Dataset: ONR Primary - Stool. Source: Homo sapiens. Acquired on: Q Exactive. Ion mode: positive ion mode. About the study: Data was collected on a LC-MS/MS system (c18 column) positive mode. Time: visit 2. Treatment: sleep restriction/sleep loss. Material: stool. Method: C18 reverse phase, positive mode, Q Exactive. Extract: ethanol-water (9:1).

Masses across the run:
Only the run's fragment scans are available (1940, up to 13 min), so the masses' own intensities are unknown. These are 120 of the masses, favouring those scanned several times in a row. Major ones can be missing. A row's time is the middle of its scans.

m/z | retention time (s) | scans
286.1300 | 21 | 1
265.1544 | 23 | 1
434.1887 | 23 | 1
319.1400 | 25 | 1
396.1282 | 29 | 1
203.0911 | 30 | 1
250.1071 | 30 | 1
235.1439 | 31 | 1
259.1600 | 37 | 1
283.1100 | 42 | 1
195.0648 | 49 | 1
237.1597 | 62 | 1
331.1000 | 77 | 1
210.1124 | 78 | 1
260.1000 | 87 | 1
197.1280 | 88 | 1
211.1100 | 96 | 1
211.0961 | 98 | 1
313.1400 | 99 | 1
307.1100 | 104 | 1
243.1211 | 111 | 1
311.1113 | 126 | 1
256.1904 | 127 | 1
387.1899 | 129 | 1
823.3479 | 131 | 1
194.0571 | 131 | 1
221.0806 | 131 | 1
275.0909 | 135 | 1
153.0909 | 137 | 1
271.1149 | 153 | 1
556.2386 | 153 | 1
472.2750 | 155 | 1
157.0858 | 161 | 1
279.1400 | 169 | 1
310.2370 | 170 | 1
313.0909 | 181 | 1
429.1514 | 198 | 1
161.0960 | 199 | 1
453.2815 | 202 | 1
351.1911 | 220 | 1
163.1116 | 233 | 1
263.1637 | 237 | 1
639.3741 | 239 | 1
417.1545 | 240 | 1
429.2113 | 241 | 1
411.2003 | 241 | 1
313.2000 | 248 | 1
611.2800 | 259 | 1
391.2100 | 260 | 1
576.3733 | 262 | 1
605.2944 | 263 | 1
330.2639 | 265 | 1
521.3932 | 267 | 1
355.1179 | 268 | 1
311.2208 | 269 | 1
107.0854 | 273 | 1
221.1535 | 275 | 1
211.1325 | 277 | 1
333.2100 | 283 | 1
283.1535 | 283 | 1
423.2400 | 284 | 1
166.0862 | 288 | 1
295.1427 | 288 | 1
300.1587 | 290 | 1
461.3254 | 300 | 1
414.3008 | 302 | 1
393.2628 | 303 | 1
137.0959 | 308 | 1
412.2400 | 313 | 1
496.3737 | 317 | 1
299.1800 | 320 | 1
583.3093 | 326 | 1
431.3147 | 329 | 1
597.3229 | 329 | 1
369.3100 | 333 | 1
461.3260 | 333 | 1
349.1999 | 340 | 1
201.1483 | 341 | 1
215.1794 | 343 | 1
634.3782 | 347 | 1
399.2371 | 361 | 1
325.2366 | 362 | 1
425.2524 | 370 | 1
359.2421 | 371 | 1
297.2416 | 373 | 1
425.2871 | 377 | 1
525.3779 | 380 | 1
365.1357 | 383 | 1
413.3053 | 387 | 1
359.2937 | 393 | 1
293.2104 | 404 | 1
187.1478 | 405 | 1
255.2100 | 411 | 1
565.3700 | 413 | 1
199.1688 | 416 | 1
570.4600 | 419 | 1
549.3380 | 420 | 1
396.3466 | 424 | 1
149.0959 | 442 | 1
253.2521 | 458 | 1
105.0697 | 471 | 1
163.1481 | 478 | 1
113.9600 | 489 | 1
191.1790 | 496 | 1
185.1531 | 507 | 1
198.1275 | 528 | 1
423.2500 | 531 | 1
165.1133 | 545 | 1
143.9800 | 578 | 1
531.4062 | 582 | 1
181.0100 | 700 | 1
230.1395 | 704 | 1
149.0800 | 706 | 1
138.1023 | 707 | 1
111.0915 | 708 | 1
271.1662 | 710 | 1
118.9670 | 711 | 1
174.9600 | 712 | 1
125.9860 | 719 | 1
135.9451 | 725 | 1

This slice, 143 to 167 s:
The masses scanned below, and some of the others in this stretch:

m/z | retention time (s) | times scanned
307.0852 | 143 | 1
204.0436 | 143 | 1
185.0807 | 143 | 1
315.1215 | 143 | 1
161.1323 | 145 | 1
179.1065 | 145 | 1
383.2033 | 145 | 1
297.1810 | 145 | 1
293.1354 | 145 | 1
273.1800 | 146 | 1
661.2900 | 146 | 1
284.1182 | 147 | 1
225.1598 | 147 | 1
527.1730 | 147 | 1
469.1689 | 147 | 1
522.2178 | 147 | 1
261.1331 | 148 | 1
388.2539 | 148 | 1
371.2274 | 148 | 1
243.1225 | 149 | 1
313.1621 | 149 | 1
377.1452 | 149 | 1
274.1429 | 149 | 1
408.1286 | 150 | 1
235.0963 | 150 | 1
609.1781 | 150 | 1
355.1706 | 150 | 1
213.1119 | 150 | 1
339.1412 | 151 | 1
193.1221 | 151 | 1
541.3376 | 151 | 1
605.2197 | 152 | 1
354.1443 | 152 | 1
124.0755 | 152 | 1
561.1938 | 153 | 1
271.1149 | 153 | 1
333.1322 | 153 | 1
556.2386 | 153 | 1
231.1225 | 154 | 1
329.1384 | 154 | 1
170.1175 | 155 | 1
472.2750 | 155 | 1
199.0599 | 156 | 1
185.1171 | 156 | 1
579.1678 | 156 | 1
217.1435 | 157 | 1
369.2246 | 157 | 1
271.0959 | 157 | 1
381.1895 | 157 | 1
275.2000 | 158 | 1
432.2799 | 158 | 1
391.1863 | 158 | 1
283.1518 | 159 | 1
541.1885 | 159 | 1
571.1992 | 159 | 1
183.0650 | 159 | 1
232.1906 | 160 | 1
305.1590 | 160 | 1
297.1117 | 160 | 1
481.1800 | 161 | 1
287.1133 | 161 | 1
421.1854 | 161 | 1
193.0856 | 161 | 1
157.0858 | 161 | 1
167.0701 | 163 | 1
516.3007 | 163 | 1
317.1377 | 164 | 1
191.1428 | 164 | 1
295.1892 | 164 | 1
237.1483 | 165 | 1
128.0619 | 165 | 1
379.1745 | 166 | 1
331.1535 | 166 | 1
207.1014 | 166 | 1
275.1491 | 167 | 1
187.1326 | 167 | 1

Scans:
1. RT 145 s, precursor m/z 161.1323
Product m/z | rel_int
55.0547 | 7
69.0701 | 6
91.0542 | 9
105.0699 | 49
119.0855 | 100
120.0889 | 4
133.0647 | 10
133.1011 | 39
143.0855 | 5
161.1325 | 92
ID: The ion is C12H17+.
Peak formulas, by exact mass:
- 161.1325 C12H17+ precursor
- 133.1011 C10H13+
- 119.0855 C9H11+
- 105.0699 C8H9+
- 91.0542 C7H7+
- 69.0701 C5H9+
- 55.0547 C4H7+

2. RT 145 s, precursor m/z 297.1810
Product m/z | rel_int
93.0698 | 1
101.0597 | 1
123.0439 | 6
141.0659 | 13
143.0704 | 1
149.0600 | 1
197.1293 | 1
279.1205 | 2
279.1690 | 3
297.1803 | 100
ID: Ion formula probably C15H25N2O4+. The call may need more than this one scan.
Peak formulas, by exact mass:
- 297.1803 C15H25N2O4+ precursor
- 197.1293 C10H17N2O2+
- 149.0600 C9H9O2+
- 141.0659 C6H9N2O2+
- 123.0439 C7H7O2+
- 101.0597 C5H9O2+
- 93.0698 C7H9+

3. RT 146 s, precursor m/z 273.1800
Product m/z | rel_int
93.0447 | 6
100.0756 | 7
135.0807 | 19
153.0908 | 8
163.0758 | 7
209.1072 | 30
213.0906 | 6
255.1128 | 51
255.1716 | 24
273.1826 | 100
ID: Small ions: 100.0756 C5H10NO+.

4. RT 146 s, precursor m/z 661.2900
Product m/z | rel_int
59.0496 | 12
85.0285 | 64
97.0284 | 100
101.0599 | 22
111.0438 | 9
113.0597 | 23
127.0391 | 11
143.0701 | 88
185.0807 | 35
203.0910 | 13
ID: C27H49O18+; most likely C27H48O18 as [M+H]+. No structure assigned.
Peak formulas, by exact mass:
- 203.0910 C9H15O5+
- 185.0807 C9H13O4+
- 143.0701 C7H11O3+
- 127.0391 C6H7O3+
- 113.0597 C6H9O2+
- 111.0438 C6H7O2+
- 101.0599 C5H9O2+
- 97.0284 C5H5O2+
- 85.0285 C4H5O2+
- 59.0496 C3H7O+

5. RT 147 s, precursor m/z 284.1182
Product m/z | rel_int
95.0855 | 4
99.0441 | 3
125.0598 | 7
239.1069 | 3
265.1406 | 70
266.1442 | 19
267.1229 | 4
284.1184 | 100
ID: Unknown.

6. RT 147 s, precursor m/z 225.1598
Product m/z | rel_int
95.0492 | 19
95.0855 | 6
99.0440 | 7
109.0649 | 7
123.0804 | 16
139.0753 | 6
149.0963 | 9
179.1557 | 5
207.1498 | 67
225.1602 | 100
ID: C12H21N2O2+; most likely C12H20N2O2 as [M+H]+. No structure assigned.
Peak formulas, by exact mass:
- 225.1602 C12H21N2O2+ precursor
- 207.1498 C12H19N2O+
- 149.0963 C10H13O+
- 139.0753 C8H11O2+
- 123.0804 C8H11O+
- 109.0649 C7H9O+
- 99.0440 C5H7O2+
- 95.0855 C7H11+
- 95.0492 C6H7O+

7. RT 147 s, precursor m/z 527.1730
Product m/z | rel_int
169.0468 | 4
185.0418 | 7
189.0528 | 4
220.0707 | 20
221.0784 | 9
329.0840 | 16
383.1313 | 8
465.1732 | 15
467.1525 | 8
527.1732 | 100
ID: C22H32NaO13+; most likely C22H32O13 as [M+Na]+. No structure assigned.
Possible structures for C22H32O13 [M+Na]+ (probability):
- COc1cc(CCO)cc(OC)c1OC1OC(COC(=O)CC(C)(O)CC(=O)O)C(O)C(O)C1O (in silico) (0.10)
- COc1cc(CC(O)CO)ccc1OC1OC(COC(=O)CC(C)(O)CC(=O)O)C(O)C(O)C1O (in silico) (0.04)
- other (0.86)
Peak formulas, by exact mass:
- 527.1732 C22H32NaO13+ precursor
- 467.1525 C20H28NaO11+
- 465.1732 C21H30NaO10+
- 383.1313 C16H24NaO9+
- 329.0840 C12H18NaO9+
- 221.0784 C10H14NaO4+
- 220.0707 C10H13NaO4+•
- 189.0528 C9H10NaO3+
- 185.0418 C6H10NaO5+
- 169.0468 C6H10NaO4+

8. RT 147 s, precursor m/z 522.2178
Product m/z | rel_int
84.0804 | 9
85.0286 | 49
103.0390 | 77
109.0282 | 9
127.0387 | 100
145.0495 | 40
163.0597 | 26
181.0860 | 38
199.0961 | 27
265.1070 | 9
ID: Appears at about the same time as scan 7, and the two masses fit one molecule, C22H32O13, as [M+Na]+ there and [M+NH4]+ here. So this ion is probably C22H36NO13+.
Peak formulas, by exact mass:
- 265.1070 C14H17O5+
- 199.0961 C10H15O4+
- 181.0860 C10H13O3+
- 163.0597 C6H11O5+
- 145.0495 C6H9O4+
- 127.0387 C6H7O3+
- 109.0282 C6H5O2+
- 103.0390 C4H7O3+
- 85.0286 C4H5O2+

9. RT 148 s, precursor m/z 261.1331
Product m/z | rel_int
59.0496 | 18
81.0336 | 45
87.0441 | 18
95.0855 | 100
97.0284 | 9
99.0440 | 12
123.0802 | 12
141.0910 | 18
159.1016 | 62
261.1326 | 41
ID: Ion formula probably C12H21O6+.
Peak formulas, by exact mass:
- 261.1326 C12H21O6+ precursor
- 159.1016 C8H15O3+
- 141.0910 C8H13O2+
- 123.0802 C8H11O+
- 99.0440 C5H7O2+
- 97.0284 C5H5O2+
- 95.0855 C7H11+
- 87.0441 C4H7O2+
- 81.0336 C5H5O+
- 59.0496 C3H7O+

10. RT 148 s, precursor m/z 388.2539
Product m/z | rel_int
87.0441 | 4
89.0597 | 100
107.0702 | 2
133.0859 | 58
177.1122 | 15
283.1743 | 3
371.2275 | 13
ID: Best structure, with high confidence: Octaethylene glycol, OCCOCCOCCOCCOCCOCCOCCOCCO (C16H34O9, [M+NH4]+).
Possible structures for C16H34O9 [M+NH4]+ (probability):
- Octaethylene glycol, OCCOCCOCCOCCOCCOCCOCCOCCO (0.90)
- other (0.10)
Peak formulas, by exact mass:
- 371.2275 C16H35O9+
- 177.1122 C8H17O4+
- 133.0859 C6H13O3+
- 89.0597 C4H9O2+

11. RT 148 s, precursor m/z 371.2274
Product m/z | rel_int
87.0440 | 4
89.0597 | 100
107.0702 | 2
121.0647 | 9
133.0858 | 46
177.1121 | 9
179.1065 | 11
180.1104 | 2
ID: Elutes with scan 10, and the two masses fit one molecule, C16H34O9, as [M+NH4]+ there and [M+H]+ here. Best structure, with high confidence: Octaethylene glycol, OCCOCCOCCOCCOCCOCCOCCOCCO (C16H34O9, [M+H]+).
Possible structures for C16H34O9 [M+H]+ (probability):
- Octaethylene glycol, OCCOCCOCCOCCOCCOCCOCCOCCO (0.91)
- other (0.09)
Peak formulas, by exact mass:
- 179.1065 C11H15O2+
- 177.1121 C8H17O4+
- 133.0858 C6H13O3+
- 121.0647 C8H9O+
- 89.0597 C4H9O2+
- 87.0440 C4H7O2+

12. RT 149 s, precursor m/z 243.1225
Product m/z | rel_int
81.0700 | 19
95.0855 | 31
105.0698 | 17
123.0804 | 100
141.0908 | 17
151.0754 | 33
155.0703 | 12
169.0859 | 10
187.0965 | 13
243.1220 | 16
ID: The ion is C12H19O5+.
Peak formulas, by exact mass:
- 243.1220 C12H19O5+ precursor
- 187.0965 C9H15O4+
- 169.0859 C9H13O3+
- 155.0703 C8H11O3+
- 151.0754 C9H11O2+
- 141.0908 C8H13O2+
- 123.0804 C8H11O+
- 105.0698 C8H9+
- 95.0855 C7H11+
- 81.0700 C6H9+

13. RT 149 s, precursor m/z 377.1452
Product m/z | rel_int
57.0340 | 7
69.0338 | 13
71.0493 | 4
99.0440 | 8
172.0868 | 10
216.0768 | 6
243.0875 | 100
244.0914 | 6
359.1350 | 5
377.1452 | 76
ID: C17H20N4O6, seen as [M+H]+. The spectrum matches Riboflavin, Cc1cc2nc3c(=O)[nH]c(=O)nc-3n(CC(O)C(O)C(O)CO)c2cc1C (MSI level 2).
Peak formulas, by exact mass:
- 377.1452 C17H21N4O6+ precursor
- 359.1350 C17H19N4O5+
- 243.0875 C12H11N4O2+
- 216.0768 C11H10N3O2+
- 172.0868 C10H10N3+
- 99.0440 C5H7O2+
- 71.0493 C4H7O+
- 69.0338 C4H5O+
- 57.0340 C3H5O+

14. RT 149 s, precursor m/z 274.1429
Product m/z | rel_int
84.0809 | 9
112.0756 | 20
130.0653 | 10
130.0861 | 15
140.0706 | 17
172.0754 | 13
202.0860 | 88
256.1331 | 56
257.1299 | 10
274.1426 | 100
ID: C16H20NO3+; most likely C16H19NO3 as [M+H]+. No structure assigned.
Possible structures (probability):
- Edulinine, COc1c(CC(O)C(C)(C)O)c(=O)n(C)c2ccccc12 as [M+H-H2O]+ (0.08)
- Orijanone, COc1c(CC(=O)C(C)C)c(=O)n(C)c2ccccc12 as [M+H]+ (0.07)
- COc1c2c(nc3c(C)cccc13)OC(C(C)(C)O)C2 as [M+H]+ (in silico) (0.04)
- COc1c(CC2OC2(C)C)c(=O)n(C)c2ccccc12 as [M+H]+ (0.04)
- other (0.77)
Peak formulas, by exact mass:
- 274.1426 C16H20NO3+ precursor
- 256.1331 C16H18NO2+
- 202.0860 C12H12NO2+
- 172.0754 C11H10NO+
- 140.0706 C7H10NO2+
- 130.0861 C6H12NO2+
- 130.0653 C9H8N+
- 112.0756 C6H10NO+
- 84.0809 C5H10N+

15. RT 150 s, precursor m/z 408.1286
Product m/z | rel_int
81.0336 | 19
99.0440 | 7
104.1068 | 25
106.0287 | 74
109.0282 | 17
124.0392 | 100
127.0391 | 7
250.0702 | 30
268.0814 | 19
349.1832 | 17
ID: C19H22NO9+; most likely C19H21NO9 as [M+H]+. No structure assigned. Likely class: Organooxygen compounds.
Possible structures for C19H21NO9 [M+H]+ (probability):
- COc1cc(O)ccc1OC1OC(COC(=O)c2cccnc2)C(O)C(O)C1O (in silico) (0.10)
- COc1cc(OC2OC(COC(=O)c3cccnc3)C(O)C(O)C2O)ccc1O (in silico) (0.04)
- other (0.86)
Peak formulas, by exact mass:
- 268.0814 C12H14NO6+
- 250.0702 C12H12NO5+
- 127.0391 C6H7O3+
- 124.0392 C6H6NO2+
- 109.0282 C6H5O2+
- 106.0287 C6H4NO+
- 104.1068 C5H14NO+
- 99.0440 C5H7O2+
- 81.0336 C5H5O+

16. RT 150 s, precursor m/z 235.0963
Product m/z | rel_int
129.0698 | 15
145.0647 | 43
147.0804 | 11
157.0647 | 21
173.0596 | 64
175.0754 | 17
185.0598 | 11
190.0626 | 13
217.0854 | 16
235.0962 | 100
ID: The ion is C13H15O4+.
Peak formulas, by exact mass:
- 235.0962 C13H15O4+ precursor
- 217.0854 C13H13O3+
- 190.0626 C11H10O3+•
- 185.0598 C12H9O2+
- 175.0754 C11H11O2+
- 173.0596 C11H9O2+
- 157.0647 C11H9O+
- 147.0804 C10H11O+
- 145.0647 C10H9O+
- 129.0698 C10H9+

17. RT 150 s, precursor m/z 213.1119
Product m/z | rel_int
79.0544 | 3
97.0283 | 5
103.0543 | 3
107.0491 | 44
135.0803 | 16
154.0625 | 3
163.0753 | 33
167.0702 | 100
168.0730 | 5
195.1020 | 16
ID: The ion is C11H17O4+.
Peak formulas, by exact mass:
- 195.1020 C11H15O3+
- 167.0702 C9H11O3+
- 163.0753 C10H11O2+
- 135.0803 C9H11O+
- 107.0491 C7H7O+
- 97.0283 C5H5O2+

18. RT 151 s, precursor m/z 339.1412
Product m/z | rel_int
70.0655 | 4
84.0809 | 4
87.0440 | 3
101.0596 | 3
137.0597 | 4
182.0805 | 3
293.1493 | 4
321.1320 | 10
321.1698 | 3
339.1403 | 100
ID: Mass differences fit H2O to 321.1320. Small ions: 101.0596 C5H9O2+, 87.0440 C4H7O2+, 84.0809 C5H10N+, 70.0655 C4H8N+.

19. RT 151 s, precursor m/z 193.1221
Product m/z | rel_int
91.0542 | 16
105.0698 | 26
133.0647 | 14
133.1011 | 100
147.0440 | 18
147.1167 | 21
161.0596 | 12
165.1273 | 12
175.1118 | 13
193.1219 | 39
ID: [M+H-H2O]+ of C12H18O3; probably Jasmonic acid, CCC=CCC1C(=O)CCC1CC(=O)O or a near isomer.
Possible structures for C12H18O3 [M+H-H2O]+ (probability):
- Jasmonic acid, CCC=CCC1C(=O)CCC1CC(=O)O (0.22)
- other (0.78)
Peak formulas, by exact mass:
- 193.1219 C12H17O2+ precursor
- 175.1118 C12H15O+
- 165.1273 C11H17O+
- 147.1167 C11H15+
- 133.1011 C10H13+
- 133.0647 C9H9O+
- 105.0698 C8H9+
- 91.0542 C7H7+

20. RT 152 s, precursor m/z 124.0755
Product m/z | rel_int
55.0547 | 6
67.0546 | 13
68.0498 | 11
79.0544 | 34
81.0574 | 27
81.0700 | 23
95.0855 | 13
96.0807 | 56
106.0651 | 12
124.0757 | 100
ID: The ion is C7H10NO+.
Peak formulas, by exact mass:
- 124.0757 C7H10NO+ precursor
- 106.0651 C7H8N+
- 96.0807 C6H10N+
- 81.0700 C6H9+
- 79.0544 C6H7+
- 68.0498 C4H6N+
- 67.0546 C5H7+
- 55.0547 C4H7+

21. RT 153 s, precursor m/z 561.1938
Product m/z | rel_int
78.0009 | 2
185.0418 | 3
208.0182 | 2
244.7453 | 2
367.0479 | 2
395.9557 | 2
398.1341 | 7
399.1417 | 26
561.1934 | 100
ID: Tentatively olivil 4-O-glucopyranoside, COc1cc(CC2(O)COC(c3ccc(OC4OC(CO)C(O)C(O)C4O)c(OC)c3)C2CO)ccc1O or a related isomer (C26H34O12, [M+Na]+).
Peak formulas, by exact mass:
- 561.1934 C26H34NaO12+ precursor
- 399.1417 C20H24NaO7+
- 398.1341 C20H23NaO7+•
- 185.0418 C6H10NaO5+

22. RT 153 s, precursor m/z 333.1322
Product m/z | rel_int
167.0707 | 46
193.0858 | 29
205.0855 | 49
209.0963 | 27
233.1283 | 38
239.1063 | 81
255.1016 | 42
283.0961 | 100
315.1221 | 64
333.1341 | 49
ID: C18H21O6+; most likely C18H20O6 as [M+H]+. No structure assigned.
Peak formulas, by exact mass:
- 333.1341 C18H21O6+ precursor
- 315.1221 C18H19O5+
- 283.0961 C17H15O4+
- 255.1016 C16H15O3+
- 239.1063 C16H15O2+
- 209.0963 C15H13O+
- 205.0855 C12H13O3+
- 193.0858 C11H13O3+
- 167.0707 C9H11O3+

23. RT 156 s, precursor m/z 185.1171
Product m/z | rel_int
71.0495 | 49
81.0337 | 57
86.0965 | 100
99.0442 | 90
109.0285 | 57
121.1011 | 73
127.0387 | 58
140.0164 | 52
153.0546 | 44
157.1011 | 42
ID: Small ions: 127.0387 C6H7O3+, 99.0442 C5H7O2+, 81.0337 C5H5O+, 71.0495 C4H7O+.

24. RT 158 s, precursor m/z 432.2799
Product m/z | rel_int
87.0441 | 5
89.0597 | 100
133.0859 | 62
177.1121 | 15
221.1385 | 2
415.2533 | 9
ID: Likely Nonaethylene glycol, OCCOCCOCCOCCOCCOCCOCCOCCOCCO (C18H38O10, [M+NH4]+).
Possible structures for C18H38O10 [M+NH4]+ (probability):
- Nonaethylene glycol, OCCOCCOCCOCCOCCOCCOCCOCCOCCO (0.88)
- other (0.12)
Peak formulas, by exact mass:
- 415.2533 C18H39O10+
- 177.1121 C8H17O4+
- 133.0859 C6H13O3+
- 89.0597 C4H9O2+
- 87.0441 C4H7O2+

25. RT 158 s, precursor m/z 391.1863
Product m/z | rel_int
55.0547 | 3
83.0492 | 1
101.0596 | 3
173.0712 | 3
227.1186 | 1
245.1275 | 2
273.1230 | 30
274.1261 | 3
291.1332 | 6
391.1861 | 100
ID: Candidate ion formulas, none certain: C20H27N2O6+ 0.48. Small ions: 101.0596 C5H9O2+, 55.0547 C4H7+.

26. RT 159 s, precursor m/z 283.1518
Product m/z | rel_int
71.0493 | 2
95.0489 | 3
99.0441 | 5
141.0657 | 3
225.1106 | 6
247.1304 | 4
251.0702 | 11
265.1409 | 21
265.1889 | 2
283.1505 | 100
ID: C13H24NaO5+; most likely C13H24O5 as [M+Na]+. No structure assigned. This scan alone may not settle the call.
Peak formulas, by exact mass:
- 283.1505 C13H24NaO5+ precursor
- 265.1409 C13H22NaO4+
- 225.1106 C10H18NaO4+
- 99.0441 C5H7O2+
- 95.0489 C6H7O+
- 71.0493 C4H7O+

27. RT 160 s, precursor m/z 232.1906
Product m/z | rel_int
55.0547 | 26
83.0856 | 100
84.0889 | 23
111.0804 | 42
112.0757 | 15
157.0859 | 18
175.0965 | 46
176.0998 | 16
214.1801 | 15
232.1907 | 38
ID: Ion formula probably C12H26NO3+.
Peak formulas, by exact mass:
- 232.1907 C12H26NO3+ precursor
- 214.1801 C12H24NO2+
- 112.0757 C6H10NO+
- 111.0804 C7H11O+
- 83.0856 C6H11+
- 55.0547 C4H7+

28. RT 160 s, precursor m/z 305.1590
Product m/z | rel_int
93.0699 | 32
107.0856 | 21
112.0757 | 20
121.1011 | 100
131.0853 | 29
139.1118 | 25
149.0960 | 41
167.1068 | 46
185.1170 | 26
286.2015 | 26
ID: Small ions: 167.1068 C10H15O2+, 139.1118 C9H15O+, 112.0757 C6H10NO+, 107.0856 C8H11+, 93.0699 C7H9+.

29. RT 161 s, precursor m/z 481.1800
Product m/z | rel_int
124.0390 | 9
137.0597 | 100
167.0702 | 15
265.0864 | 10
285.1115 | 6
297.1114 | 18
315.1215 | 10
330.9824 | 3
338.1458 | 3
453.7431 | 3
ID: Small ions: 124.0390 C6H6NO2+.

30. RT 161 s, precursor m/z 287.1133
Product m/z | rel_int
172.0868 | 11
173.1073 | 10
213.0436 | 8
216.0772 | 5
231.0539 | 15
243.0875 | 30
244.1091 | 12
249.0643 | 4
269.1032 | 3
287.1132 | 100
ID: The ion is C14H15N4O3+. Likely class: Pteridines and derivatives.
Peak formulas, by exact mass:
- 287.1132 C14H15N4O3+ precursor
- 269.1032 C14H13N4O2+
- 243.0875 C12H11N4O2+
- 216.0772 C11H10N3O2+
- 173.1073 C11H13N2+
- 172.0868 C10H10N3+

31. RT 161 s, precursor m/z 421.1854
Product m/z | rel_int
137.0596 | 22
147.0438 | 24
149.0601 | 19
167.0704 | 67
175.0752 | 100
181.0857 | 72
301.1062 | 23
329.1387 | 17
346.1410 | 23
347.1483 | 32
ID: C22H29O8+; most likely C22H28O8 as [M+H]+. No structure assigned.
Peak formulas, by exact mass:
- 347.1483 C19H23O6+
- 346.1410 C19H22O6+•
- 329.1387 C19H21O5+
- 301.1062 C17H17O5+
- 181.0857 C10H13O3+
- 175.0752 C11H11O2+
- 167.0704 C9H11O3+
- 149.0601 C9H9O2+
- 147.0438 C9H7O2+
- 137.0596 C8H9O2+

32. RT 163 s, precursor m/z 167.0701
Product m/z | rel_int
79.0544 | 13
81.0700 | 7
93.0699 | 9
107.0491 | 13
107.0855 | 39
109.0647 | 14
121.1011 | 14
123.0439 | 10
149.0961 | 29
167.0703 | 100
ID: C9H11O3+; most likely C9H10O3 as [M+H]+. No structure assigned.
Peak formulas, by exact mass:
- 167.0703 C9H11O3+ precursor
- 123.0439 C7H7O2+
- 109.0647 C7H9O+
- 107.0491 C7H7O+
- 93.0699 C7H9+
- 81.0700 C6H9+
- 79.0544 C6H7+

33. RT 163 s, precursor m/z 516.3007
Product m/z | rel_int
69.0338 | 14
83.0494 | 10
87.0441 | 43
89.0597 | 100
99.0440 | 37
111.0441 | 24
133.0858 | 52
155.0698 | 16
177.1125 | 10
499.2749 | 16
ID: Ion formula probably C22H46NO12+.
Possible structures for C22H42O12 [M+NH4]+ (probability):
- OCCOCCOCCOCCOC1COC2C(OCCOCCOCCOCCO)COC12 (0.28)
- O=C(CCCCC(=O)OCCOCCOCCOCCO)OCCOCCOCCOCCO (0.06)
- OCCOCCOCCOCCOCCOC1COC2C(OCCOCCOCCO)COC12 (in silico) (0.03)
- other (0.63)
Peak formulas, by exact mass:
- 499.2749 C22H43O12+
- 177.1125 C8H17O4+
- 155.0698 C8H11O3+
- 133.0858 C6H13O3+
- 111.0441 C6H7O2+
- 99.0440 C5H7O2+
- 89.0597 C4H9O2+
- 87.0441 C4H7O2+
- 83.0494 C5H7O+
- 69.0338 C4H5O+

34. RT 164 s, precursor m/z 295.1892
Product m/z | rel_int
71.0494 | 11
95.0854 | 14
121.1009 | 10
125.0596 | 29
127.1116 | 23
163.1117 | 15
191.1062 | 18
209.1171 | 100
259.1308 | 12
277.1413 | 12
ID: C17H27O4+; most likely C17H26O4 as [M+H]+. No structure assigned.
Peak formulas, by exact mass:
- 209.1171 C12H17O3+
- 191.1062 C12H15O2+
- 163.1117 C11H15O+
- 127.1116 C8H15O+
- 125.0596 C7H9O2+
- 95.0854 C7H11+
- 71.0494 C4H7O+

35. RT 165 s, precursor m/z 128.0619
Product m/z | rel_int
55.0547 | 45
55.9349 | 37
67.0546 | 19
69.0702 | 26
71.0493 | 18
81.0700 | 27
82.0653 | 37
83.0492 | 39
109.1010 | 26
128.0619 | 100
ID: Small ions: 67.0546 C5H7+.

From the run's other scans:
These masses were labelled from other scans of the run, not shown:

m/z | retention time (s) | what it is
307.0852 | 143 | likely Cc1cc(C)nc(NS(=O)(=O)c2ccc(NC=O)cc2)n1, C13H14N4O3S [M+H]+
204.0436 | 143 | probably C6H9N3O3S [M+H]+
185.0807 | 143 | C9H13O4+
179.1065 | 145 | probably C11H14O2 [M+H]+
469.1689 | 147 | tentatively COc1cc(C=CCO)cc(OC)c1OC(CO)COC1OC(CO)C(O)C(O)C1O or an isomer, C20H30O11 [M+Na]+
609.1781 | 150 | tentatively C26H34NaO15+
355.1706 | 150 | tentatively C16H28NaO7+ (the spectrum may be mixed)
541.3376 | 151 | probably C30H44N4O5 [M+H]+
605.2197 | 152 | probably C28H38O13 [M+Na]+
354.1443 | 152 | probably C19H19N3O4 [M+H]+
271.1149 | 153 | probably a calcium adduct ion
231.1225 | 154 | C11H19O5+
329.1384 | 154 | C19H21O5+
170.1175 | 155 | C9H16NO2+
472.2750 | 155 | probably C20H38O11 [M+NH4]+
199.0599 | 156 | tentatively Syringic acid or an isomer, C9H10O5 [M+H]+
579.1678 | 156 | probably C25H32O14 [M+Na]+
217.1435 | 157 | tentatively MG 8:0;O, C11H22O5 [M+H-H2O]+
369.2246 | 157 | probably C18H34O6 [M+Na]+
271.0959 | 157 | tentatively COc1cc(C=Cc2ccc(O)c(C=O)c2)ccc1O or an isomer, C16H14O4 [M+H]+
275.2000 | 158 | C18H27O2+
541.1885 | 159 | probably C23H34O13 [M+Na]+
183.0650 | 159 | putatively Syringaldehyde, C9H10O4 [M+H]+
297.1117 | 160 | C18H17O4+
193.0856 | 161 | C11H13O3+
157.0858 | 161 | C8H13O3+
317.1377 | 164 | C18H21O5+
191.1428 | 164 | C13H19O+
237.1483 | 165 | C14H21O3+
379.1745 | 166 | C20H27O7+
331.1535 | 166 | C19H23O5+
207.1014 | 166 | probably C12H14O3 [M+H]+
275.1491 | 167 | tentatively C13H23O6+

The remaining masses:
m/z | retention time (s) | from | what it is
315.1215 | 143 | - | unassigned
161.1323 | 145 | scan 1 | C12H17+
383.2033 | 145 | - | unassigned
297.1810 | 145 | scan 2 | tentatively C15H25N2O4+
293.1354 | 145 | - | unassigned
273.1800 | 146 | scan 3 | unassigned
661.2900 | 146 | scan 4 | probably C27H48O18 [M+H]+
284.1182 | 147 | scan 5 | unassigned
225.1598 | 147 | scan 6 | probably C12H20N2O2 [M+H]+
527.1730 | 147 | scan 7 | probably C22H32O13 [M+Na]+
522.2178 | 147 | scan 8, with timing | probably [M+NH4]+ of the molecule that gives 527.1730 (C22H32O13)
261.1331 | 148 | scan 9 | tentatively C12H21O6+
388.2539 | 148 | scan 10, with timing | probably [M+NH4]+ of the molecule that gives 371.2274 (Octaethylene glycol), usually a lab contaminant
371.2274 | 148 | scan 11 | Octaethylene glycol, C16H34O9 [M+H]+, usually a lab contaminant
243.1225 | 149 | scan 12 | C12H19O5+
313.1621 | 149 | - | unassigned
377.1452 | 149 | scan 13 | putatively Riboflavin, C17H20N4O6 [M+H]+
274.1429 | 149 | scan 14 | probably C16H19NO3 [M+H]+
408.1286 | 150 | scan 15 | probably C19H21NO9 [M+H]+
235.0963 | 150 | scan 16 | C13H15O4+
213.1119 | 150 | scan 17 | C11H17O4+
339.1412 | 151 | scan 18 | unassigned
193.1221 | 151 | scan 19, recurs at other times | likely Jasmonic acid or an isomer, C12H18O3 [M+H-H2O]+ (perhaps background, or a peak's tail)
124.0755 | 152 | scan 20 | C7H10NO+
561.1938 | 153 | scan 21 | tentatively olivil 4-O-glucopyranoside or an isomer, C26H34O12 [M+Na]+
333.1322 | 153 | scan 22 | probably C18H20O6 [M+H]+
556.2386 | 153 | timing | probably [M+NH4]+ of the molecule that gives 561.1938 (tentatively olivil 4-O-glucopyranoside or an isomer)
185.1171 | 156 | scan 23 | unassigned
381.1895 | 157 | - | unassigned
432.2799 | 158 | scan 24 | likely Nonaethylene glycol, C18H38O10 [M+NH4]+, usually a lab contaminant
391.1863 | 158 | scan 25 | unassigned
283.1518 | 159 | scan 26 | probably C13H24O5 [M+Na]+
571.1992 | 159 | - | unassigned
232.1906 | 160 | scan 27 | tentatively C12H26NO3+
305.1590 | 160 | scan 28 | unassigned
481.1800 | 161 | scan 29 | unassigned
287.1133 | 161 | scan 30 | C14H15N4O3+
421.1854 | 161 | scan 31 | probably C22H28O8 [M+H]+
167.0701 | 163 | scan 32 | probably C9H10O3 [M+H]+
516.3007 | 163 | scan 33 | tentatively C22H46NO12+
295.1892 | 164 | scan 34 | probably C17H26O4 [M+H]+
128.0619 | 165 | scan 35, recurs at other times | unassigned (perhaps background, or a peak's tail)
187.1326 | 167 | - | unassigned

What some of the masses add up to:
- At 147 s, 2 masses probably come from one molecule, C22H32O13: 527.1730 [M+Na]+ and 522.2178 [M+NH4]+.
- At 148 s, 2 masses probably come from one molecule, Octaethylene glycol (C16H34O9), usually a lab contaminant: 371.2274 [M+H]+ and 388.2539 [M+NH4]+.
- At 153 s, 2 masses probably come from one molecule, tentatively olivil 4-O-glucopyranoside or an isomer (C26H34O12): 561.1938 [M+Na]+ and 556.2386 [M+NH4]+.